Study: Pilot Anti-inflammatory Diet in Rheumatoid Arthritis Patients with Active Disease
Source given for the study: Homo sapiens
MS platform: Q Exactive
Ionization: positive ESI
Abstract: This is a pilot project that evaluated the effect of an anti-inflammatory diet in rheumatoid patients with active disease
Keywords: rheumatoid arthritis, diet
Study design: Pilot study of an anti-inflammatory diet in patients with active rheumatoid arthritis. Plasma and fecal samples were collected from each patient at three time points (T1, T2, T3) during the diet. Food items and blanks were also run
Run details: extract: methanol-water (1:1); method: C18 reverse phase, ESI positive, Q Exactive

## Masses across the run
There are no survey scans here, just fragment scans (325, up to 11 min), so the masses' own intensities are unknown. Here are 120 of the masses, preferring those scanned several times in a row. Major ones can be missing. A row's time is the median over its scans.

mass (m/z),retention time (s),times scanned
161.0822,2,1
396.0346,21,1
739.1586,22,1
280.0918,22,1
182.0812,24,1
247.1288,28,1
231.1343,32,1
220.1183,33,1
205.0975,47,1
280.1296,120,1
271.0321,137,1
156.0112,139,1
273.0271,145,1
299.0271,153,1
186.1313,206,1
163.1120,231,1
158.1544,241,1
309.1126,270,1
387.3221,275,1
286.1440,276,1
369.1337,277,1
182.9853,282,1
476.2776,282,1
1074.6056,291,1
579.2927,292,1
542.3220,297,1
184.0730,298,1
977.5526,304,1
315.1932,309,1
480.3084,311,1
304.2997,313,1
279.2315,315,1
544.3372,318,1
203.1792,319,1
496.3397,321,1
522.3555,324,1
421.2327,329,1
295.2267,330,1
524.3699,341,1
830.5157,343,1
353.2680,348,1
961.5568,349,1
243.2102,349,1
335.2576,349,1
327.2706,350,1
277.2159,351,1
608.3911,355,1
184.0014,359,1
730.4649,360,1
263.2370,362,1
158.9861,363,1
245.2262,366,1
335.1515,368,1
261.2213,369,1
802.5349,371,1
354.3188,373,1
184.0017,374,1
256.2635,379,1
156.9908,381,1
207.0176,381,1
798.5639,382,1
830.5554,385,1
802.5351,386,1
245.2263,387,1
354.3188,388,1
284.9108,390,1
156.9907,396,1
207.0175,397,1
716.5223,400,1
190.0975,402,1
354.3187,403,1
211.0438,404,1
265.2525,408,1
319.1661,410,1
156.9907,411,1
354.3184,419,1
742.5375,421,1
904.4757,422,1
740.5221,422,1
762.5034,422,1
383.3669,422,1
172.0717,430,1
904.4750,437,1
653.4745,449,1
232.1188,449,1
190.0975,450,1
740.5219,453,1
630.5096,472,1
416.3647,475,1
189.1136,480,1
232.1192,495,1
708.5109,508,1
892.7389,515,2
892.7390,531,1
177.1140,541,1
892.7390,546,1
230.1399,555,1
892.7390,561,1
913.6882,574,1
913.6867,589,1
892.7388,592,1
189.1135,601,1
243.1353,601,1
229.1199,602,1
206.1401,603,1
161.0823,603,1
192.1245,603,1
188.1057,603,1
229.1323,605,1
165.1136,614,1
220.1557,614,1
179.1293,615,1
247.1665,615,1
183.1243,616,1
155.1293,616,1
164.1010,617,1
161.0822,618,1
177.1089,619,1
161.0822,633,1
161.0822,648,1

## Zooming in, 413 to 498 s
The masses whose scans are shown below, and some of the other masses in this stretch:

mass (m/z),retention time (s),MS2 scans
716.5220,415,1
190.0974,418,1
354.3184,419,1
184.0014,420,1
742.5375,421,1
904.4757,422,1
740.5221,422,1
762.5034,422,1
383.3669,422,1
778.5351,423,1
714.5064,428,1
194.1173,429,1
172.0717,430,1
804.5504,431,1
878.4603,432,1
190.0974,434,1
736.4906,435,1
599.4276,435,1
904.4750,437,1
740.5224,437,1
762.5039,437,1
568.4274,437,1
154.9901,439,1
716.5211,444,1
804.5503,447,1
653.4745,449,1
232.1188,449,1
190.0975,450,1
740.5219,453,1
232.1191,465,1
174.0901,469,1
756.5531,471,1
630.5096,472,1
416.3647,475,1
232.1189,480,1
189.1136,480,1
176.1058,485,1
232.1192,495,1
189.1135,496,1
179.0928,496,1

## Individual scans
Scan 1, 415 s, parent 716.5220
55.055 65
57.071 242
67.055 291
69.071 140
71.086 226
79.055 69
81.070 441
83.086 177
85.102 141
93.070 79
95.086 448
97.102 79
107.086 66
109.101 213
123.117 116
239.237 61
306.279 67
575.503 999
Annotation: Level 3: PE 34:2 | C39H74NO8P | [M+H]+.
Fragment ions:
- 55.055 = C4H7+
- 57.071 = C4H9+
- 67.055 = C5H7+
- 69.071 = C5H9+
- 71.086 = C5H11+
- 79.055 = C6H7+
- 81.070 = C6H9+
- 83.086 = C6H11+
- 85.102 = C6H13+
- 93.070 = C7H9+
- 95.086 = C7H11+
- 97.102 = C7H13+
- 107.086 = C8H11+
- 109.101 = C8H13+
- 123.117 = C9H15+
- 239.237 = C16H31O+
- 306.279 = C20H36NO+
- 575.503 = C37H67O4+

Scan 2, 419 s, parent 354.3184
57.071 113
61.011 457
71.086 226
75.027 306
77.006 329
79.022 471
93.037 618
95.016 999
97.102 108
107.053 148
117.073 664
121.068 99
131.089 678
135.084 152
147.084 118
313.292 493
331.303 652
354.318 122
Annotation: Fragments with one fitting formula: 97.102 C7H13+, 71.086 C5H11+.

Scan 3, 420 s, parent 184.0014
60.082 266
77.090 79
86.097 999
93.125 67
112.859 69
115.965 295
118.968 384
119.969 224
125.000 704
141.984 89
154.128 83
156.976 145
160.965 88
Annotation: Reads as inorganic or metal-containing ion.

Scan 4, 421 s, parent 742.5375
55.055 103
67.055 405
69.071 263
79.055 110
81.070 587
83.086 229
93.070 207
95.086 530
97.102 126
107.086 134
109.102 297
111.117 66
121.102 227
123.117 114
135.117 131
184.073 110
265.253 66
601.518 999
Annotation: Ion formula C41H77NO8P+; adduct and structure open.
Fragment ions:
- 55.055 = C4H7+
- 67.055 = C5H7+
- 69.071 = C5H9+
- 79.055 = C6H7+
- 81.070 = C6H9+
- 83.086 = C6H11+
- 93.070 = C7H9+
- 95.086 = C7H11+
- 97.102 = C7H13+
- 107.086 = C8H11+
- 109.102 = C8H13+
- 111.117 = C8H15+
- 121.102 = C9H13+
- 123.117 = C9H15+
- 135.117 = C10H15+
- 184.073 = C5H15NO4P+
- 265.253 = C18H33O+
- 601.518 = C39H69O4+

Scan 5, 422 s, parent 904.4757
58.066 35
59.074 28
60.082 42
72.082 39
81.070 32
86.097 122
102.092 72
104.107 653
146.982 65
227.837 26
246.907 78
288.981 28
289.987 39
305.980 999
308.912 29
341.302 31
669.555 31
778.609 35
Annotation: Fragments with one fitting formula: 104.107 C5H14NO+, 102.092 C5H12NO+, 86.097 C5H12N+.

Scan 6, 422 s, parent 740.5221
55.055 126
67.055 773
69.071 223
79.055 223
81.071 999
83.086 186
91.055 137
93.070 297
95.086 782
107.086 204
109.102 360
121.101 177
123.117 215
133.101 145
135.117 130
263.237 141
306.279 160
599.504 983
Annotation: Fragments are those of a phosphatidylethanolamine. Mass fits PE 36:4, C41H74NO8P, as [M+H]+.
Fragment ions:
- 55.055 = C4H7+
- 67.055 = C5H7+
- 69.071 = C5H9+
- 79.055 = C6H7+
- 81.071 = C6H9+
- 83.086 = C6H11+
- 91.055 = C7H7+
- 93.070 = C7H9+
- 95.086 = C7H11+
- 107.086 = C8H11+
- 109.102 = C8H13+
- 121.101 = C9H13+
- 123.117 = C9H15+
- 133.101 = C10H13+
- 135.117 = C10H15+
- 263.237 = C18H31O+
- 306.279 = C20H36NO+
- 599.504 = C39H67O4+

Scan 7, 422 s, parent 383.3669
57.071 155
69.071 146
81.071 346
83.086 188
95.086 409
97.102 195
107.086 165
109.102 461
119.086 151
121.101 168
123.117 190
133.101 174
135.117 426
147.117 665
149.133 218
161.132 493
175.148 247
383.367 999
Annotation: Ion formula C28H47+; adduct and structure open. Likely class: Steroids and steroid derivatives.
Possible structures (probability):
- Campesterol, CC(C)C(C)CCC(C)C1CCC2C3CC=C4CC(O)CCC4(C)C3CCC12C as [M+H-H2O]+ 0.26
- 6alpha-hydroxycampestanol, CC(C)C(C)CCC(C)C1CCC2C3CC(O)C4CC(O)CCC4(C)C3CCC12C as [M+H-2H2O]+ 0.04
- not listed 0.70
Fragment ions:
- 57.071 = C4H9+
- 69.071 = C5H9+
- 81.071 = C6H9+
- 83.086 = C6H11+
- 95.086 = C7H11+
- 97.102 = C7H13+
- 107.086 = C8H11+
- 109.102 = C8H13+
- 119.086 = C9H11+
- 121.101 = C9H13+
- 123.117 = C9H15+
- 133.101 = C10H13+
- 135.117 = C10H15+
- 147.117 = C11H15+
- 149.133 = C11H17+
- 161.132 = C12H17+
- 175.148 = C13H19+
- 383.367 = precursor

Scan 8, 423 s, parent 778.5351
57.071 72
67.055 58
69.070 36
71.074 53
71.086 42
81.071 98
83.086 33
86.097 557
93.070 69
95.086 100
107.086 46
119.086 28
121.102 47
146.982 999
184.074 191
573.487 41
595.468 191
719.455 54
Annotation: Ion C42H78NNaO8P+, likely [M+Na]+ of C42H78NO8P; structure open. This scan alone may not settle the call.
Fragment ions:
- 57.071 = C4H9+
- 67.055 = C5H7+
- 71.086 = C5H11+
- 81.071 = C6H9+
- 86.097 = C5H12N+
- 93.070 = C7H9+
- 95.086 = C7H11+
- 107.086 = C8H11+
- 121.102 = C9H13+
- 146.982 = C2H5NaO4P+

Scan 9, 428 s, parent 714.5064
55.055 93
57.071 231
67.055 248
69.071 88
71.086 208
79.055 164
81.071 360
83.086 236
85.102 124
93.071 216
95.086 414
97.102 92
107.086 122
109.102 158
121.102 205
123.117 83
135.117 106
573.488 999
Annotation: phosphatidylethanolamine; PE 34:3; C39H72NO8P; [M+H]+.
Fragment ions:
- 55.055 = C4H7+
- 57.071 = C4H9+
- 67.055 = C5H7+
- 69.071 = C5H9+
- 71.086 = C5H11+
- 79.055 = C6H7+
- 81.071 = C6H9+
- 83.086 = C6H11+
- 85.102 = C6H13+
- 93.071 = C7H9+
- 95.086 = C7H11+
- 97.102 = C7H13+
- 107.086 = C8H11+
- 109.102 = C8H13+
- 121.102 = C9H13+
- 123.117 = C9H15+
- 135.117 = C10H15+
- 573.488 = C37H65O4+

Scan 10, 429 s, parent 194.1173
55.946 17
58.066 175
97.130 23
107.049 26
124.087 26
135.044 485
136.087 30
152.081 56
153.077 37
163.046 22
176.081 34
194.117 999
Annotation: Ion C11H16NO2+, likely [M+H]+ of C11H15NO2; structure open. This scan alone may not settle the call.
Possible structures for C11H15NO2 [M+H]+ (probability):
- 1,3-Benzodioxolylbutanamine, CCC(N)Cc1ccc2c(c1)OCO2 0.10
- 3-[[ethyl(methyl)amino]methyl]benzoic acid, CCN(C)Cc1cccc(C(=O)O)c1 0.03
- CNC(C)Cc1cccc(C(=O)O)c1 (in silico) 0.03
- not listed 0.84
Fragment ions:
- 58.066 = C3H8N+
- 107.049 = C7H7O+
- 135.044 = C8H7O2+
- 194.117 = precursor

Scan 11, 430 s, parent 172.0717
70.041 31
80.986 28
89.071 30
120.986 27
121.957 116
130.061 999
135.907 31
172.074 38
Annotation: Ion C6H10N3O3+, likely [M+H]+ of C6H9N3O3; structure open.
Fragment ions:
- 130.061 = C4H8N3O2+
- 172.074 = precursor

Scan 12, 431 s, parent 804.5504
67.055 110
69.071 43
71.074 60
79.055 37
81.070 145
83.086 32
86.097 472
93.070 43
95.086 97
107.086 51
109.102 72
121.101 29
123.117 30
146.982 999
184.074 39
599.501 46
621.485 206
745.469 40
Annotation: Tentatively the lipid PC 36:4 (C44H80NO8P, [M+Na]+).
Fragment ions:
- 67.055 = C5H7+
- 69.071 = C5H9+
- 81.070 = C6H9+
- 86.097 = C5H12N+
- 93.070 = C7H9+
- 95.086 = C7H11+
- 107.086 = C8H11+
- 109.102 = C8H13+
- 146.982 = C2H5NaO4P+
- 599.501 = C37H68NaO4+

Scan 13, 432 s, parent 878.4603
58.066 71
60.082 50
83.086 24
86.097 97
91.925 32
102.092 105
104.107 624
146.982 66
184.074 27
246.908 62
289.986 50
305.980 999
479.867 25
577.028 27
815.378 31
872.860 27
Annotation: Fragments with one fitting formula: 104.107 C5H14NO+, 102.092 C5H12NO+, 86.097 C5H12N+, 58.066 C3H8N+.

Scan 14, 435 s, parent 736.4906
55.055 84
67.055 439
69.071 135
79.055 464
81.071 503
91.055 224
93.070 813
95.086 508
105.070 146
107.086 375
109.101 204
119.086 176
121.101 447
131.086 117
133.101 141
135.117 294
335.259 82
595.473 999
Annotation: Level 3: PE 36:6 | C41H70NO8P | [M+H]+. Sum composition; the individual chains are not resolved.
Fragment ions:
- 55.055 = C4H7+
- 67.055 = C5H7+
- 69.071 = C5H9+
- 79.055 = C6H7+
- 81.071 = C6H9+
- 91.055 = C7H7+
- 93.070 = C7H9+
- 95.086 = C7H11+
- 105.070 = C8H9+
- 107.086 = C8H11+
- 109.101 = C8H13+
- 119.086 = C9H11+
- 121.101 = C9H13+
- 131.086 = C10H11+
- 133.101 = C10H13+
- 135.117 = C10H15+
- 335.259 = C21H35O3+
- 595.473 = C39H63O4+

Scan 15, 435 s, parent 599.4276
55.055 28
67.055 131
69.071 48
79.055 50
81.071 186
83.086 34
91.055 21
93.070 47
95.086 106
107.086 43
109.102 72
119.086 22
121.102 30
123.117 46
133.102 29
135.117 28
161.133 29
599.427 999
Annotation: [M+Na]+ of C35H60O6; a weak lead is Daucosterol, CCC(CCC(C)C1CCC2C3CC=C4CC(OC5OC(CO)C(O)C(O)C5O)CCC4(C)C3CCC12C)C(C)C or something close to it.
Possible structures for C35H60O6 [M+Na]+ (probability):
- Daucosterol, CCC(CCC(C)C1CCC2C3CC=C4CC(OC5OC(CO)C(O)C(O)C5O)CCC4(C)C3CCC12C)C(C)C 0.26
- not listed 0.74
Fragment ions:
- 55.055 = C4H7+
- 67.055 = C5H7+
- 69.071 = C5H9+
- 79.055 = C6H7+
- 81.071 = C6H9+
- 83.086 = C6H11+
- 91.055 = C7H7+
- 93.070 = C7H9+
- 95.086 = C7H11+
- 107.086 = C8H11+
- 109.102 = C8H13+
- 119.086 = C9H11+
- 121.102 = C9H13+
- 123.117 = C9H15+
- 133.102 = C10H13+
- 135.117 = C10H15+
- 161.133 = C12H17+
- 599.427 = precursor

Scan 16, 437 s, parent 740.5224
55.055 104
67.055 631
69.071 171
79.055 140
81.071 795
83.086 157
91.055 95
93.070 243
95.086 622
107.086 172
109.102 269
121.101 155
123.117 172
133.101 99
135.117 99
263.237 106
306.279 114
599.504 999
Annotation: [M+H]+ of PE 36:4, C41H74NO8P (rule-based lipid annotation).
Fragment ions:
- 55.055 = C4H7+
- 67.055 = C5H7+
- 69.071 = C5H9+
- 79.055 = C6H7+
- 81.071 = C6H9+
- 83.086 = C6H11+
- 91.055 = C7H7+
- 93.070 = C7H9+
- 95.086 = C7H11+
- 107.086 = C8H11+
- 109.102 = C8H13+
- 121.101 = C9H13+
- 123.117 = C9H15+
- 133.101 = C10H13+
- 135.117 = C10H15+
- 263.237 = C18H31O+
- 306.279 = C20H36NO+
- 599.504 = C39H67O4+

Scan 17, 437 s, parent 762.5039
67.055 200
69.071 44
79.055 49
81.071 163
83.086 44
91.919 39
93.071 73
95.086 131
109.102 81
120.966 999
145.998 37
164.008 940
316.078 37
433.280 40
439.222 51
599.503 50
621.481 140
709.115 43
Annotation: Elutes with scan 16, and together they fit one molecule, C41H74NO8P, as [M+H]+ there and [M+Na]+ here. The ion is then C41H74NNaO8P+.
Fragment ions:
- 67.055 = C5H7+
- 69.071 = C5H9+
- 79.055 = C6H7+
- 81.071 = C6H9+
- 83.086 = C6H11+
- 93.071 = C7H9+
- 95.086 = C7H11+
- 109.102 = C8H13+
- 164.008 = C2H8NNaO4P+
- 439.222 = C21H37NaO6P+

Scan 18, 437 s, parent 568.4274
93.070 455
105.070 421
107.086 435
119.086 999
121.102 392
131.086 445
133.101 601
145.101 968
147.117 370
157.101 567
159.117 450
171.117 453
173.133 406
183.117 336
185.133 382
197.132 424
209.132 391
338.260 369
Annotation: Fragments with one fitting formula: 173.133 C13H17+, 171.117 C13H15+, 159.117 C12H15+, 157.101 C12H13+, 147.117 C11H15+, 145.101 C11H13+, 133.101 C10H13+, 131.086 C10H11+, 121.102 C9H13+, 119.086 C9H11+, 107.086 C8H11+, 105.070 C8H9+, 93.070 C7H9+. Tentative formulas, best first: C36H59NO2P+ 0.14.

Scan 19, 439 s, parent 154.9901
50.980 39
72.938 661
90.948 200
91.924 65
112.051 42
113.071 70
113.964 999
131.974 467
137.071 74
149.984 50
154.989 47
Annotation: Reads as inorganic or metal-containing ion.

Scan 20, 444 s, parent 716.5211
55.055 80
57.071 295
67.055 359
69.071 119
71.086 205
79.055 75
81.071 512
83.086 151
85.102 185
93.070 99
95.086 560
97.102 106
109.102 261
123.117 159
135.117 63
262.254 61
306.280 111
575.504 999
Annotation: Lipid: PE 34:2 (C39H74NO8P, [M+H]+).
Fragment ions:
- 55.055 = C4H7+
- 57.071 = C4H9+
- 67.055 = C5H7+
- 69.071 = C5H9+
- 71.086 = C5H11+
- 79.055 = C6H7+
- 81.071 = C6H9+
- 83.086 = C6H11+
- 85.102 = C6H13+
- 93.070 = C7H9+
- 95.086 = C7H11+
- 97.102 = C7H13+
- 109.102 = C8H13+
- 123.117 = C9H15+
- 135.117 = C10H15+
- 262.254 = C18H32N+
- 306.280 = C20H36NO+
- 575.504 = C37H67O4+

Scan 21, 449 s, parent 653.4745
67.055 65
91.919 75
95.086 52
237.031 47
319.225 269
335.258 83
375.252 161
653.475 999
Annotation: Fragments with one fitting formula: 95.086 C7H11+, 67.055 C5H7+.

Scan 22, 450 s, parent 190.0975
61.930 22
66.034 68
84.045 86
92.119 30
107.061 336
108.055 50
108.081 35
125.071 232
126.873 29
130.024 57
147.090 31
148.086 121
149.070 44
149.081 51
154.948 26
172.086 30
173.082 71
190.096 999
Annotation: Fragments with one fitting formula: 108.081 C7H10N+, 108.055 C5H6N3+, 107.061 C6H7N2+, 84.045 C4H6NO+, 66.034 C4H4N+.

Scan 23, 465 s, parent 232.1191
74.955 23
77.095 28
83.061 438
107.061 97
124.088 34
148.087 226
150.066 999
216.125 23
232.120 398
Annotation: Ion formula probably C11H14N5O+. The call may need more than this one scan.
Fragment ions:
- 83.061 = C4H7N2+
- 107.061 = C6H7N2+
- 148.087 = C8H10N3+
- 150.066 = C7H8N3O+
- 232.120 = precursor

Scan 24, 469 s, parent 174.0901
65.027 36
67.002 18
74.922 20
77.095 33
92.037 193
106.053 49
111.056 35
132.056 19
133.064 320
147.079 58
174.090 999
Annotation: Losses from the precursor: HCN to 147.079.

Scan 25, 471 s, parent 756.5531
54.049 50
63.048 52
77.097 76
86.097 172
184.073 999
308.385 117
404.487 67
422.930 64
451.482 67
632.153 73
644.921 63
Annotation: phosphatidylcholine; PC 34:3; C42H78NO8P; [M+H]+.
Fragment ions:
- 86.097 = C5H12N+
- 184.073 = C5H15NO4P+

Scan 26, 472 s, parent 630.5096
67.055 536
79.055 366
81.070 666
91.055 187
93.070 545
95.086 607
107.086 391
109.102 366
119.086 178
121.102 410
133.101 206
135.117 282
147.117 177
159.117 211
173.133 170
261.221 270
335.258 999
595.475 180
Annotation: [M+NH4]+ of DG 18:3_18:3, C39H64O5 (rule-based lipid annotation).
Fragment ions:
- 67.055 = C5H7+
- 79.055 = C6H7+
- 81.070 = C6H9+
- 91.055 = C7H7+
- 93.070 = C7H9+
- 95.086 = C7H11+
- 107.086 = C8H11+
- 109.102 = C8H13+
- 119.086 = C9H11+
- 121.102 = C9H13+
- 133.101 = C10H13+
- 135.117 = C10H15+
- 147.117 = C11H15+
- 159.117 = C12H15+
- 173.133 = C13H17+
- 335.258 = C21H35O3+
- 595.475 = C39H63O4+

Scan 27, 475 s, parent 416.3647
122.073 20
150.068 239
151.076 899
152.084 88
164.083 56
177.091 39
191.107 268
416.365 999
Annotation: Tentative formulas, best first: C24H51NO2P+ 0.25.

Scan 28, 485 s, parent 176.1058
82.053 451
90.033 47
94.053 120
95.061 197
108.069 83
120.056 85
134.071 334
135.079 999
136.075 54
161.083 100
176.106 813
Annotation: Fragments with one fitting formula: 161.083 C8H9N4+, 134.071 C7H8N3+, 120.056 C6H6N3+.

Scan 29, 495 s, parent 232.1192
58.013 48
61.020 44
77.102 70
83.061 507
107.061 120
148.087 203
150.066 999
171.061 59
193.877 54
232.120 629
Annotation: Ion formula probably C11H14N5O+. The call may need more than this one scan.
Fragment ions:
- 83.061 = C4H7N2+
- 107.061 = C6H7N2+
- 148.087 = C8H10N3+
- 150.066 = C7H8N3O+
- 232.120 = precursor

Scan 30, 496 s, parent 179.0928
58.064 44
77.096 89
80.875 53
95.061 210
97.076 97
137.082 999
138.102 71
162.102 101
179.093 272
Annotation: Ion C8H11N4O+, likely [M+H]+ of C8H10N4O; structure open.
Possible structures for C8H10N4O [M+H]+ (probability):
- CC(=O)Nc1c(C#N)c(C)nn1C (in silico) 0.11
- not listed 0.89
Fragment ions:
- 95.061 = C5H7N2+
- 97.076 = C5H9N2+
- 137.082 = C6H9N4+
- 179.093 = precursor

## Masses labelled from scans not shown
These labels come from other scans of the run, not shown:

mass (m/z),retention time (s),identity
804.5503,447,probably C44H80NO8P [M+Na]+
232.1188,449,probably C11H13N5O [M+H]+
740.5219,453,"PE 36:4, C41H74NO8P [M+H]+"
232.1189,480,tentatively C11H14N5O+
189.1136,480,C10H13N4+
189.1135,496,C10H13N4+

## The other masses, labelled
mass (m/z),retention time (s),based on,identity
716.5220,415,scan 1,"PE 34:2, C39H74NO8P [M+H]+"
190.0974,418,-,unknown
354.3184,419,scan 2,unknown
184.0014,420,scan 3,probably an inorganic or metal-containing ion
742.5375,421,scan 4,C41H77NO8P+
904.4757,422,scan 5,unknown
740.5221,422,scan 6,"PE 36:4, C41H74NO8P [M+H]+"
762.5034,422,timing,probably [M+Na]+ of the molecule that gives 740.5221 (PE 36:4)
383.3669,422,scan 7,C28H47+
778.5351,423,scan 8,probably C42H78NO8P [M+Na]+
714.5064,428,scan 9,"PE 34:3, C39H72NO8P [M+H]+"
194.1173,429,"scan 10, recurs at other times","probably C11H15NO2 [M+H]+ (perhaps background, or a peak's tail)"
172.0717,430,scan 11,probably C6H9N3O3 [M+H]+
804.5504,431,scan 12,"tentatively PC 36:4, C44H80NO8P [M+Na]+"
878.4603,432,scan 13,unknown
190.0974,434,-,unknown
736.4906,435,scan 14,"PE 36:6, C41H70NO8P [M+H]+"
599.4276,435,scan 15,"tentatively Daucosterol or an isomer, C35H60O6 [M+Na]+"
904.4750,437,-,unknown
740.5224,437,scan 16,"PE 36:4, C41H74NO8P [M+H]+"
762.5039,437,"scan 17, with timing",probably [M+Na]+ of the molecule that gives 740.5224 (PE 36:4)
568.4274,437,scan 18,unknown
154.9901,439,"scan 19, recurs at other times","probably an inorganic or metal-containing ion (perhaps background, or a peak's tail)"
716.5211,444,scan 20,"PE 34:2, C39H74NO8P [M+H]+"
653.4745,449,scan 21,unknown
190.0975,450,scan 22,unknown
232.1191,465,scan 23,tentatively C11H14N5O+
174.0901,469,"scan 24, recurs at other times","unknown (perhaps background, or a peak's tail)"
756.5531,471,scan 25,"PC 34:3, C42H78NO8P [M+H]+"
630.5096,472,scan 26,"DG 18:3_18:3, C39H64O5 [M+NH4]+"
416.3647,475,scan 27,unknown
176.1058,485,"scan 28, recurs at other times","unknown (perhaps background, or a peak's tail)"
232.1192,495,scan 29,tentatively C11H14N5O+
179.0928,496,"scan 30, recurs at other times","probably C8H10N4O [M+H]+ (perhaps background, or a peak's tail)"

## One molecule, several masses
- At 422 s, 2 masses probably come from one molecule, PE 36:4 (C41H74NO8P): 740.5221 [M+H]+ and 762.5034 [M+Na]+.
- At 437 s, 2 masses probably come from one molecule, PE 36:4 (C41H74NO8P): 740.5224 [M+H]+ and 762.5039 [M+Na]+.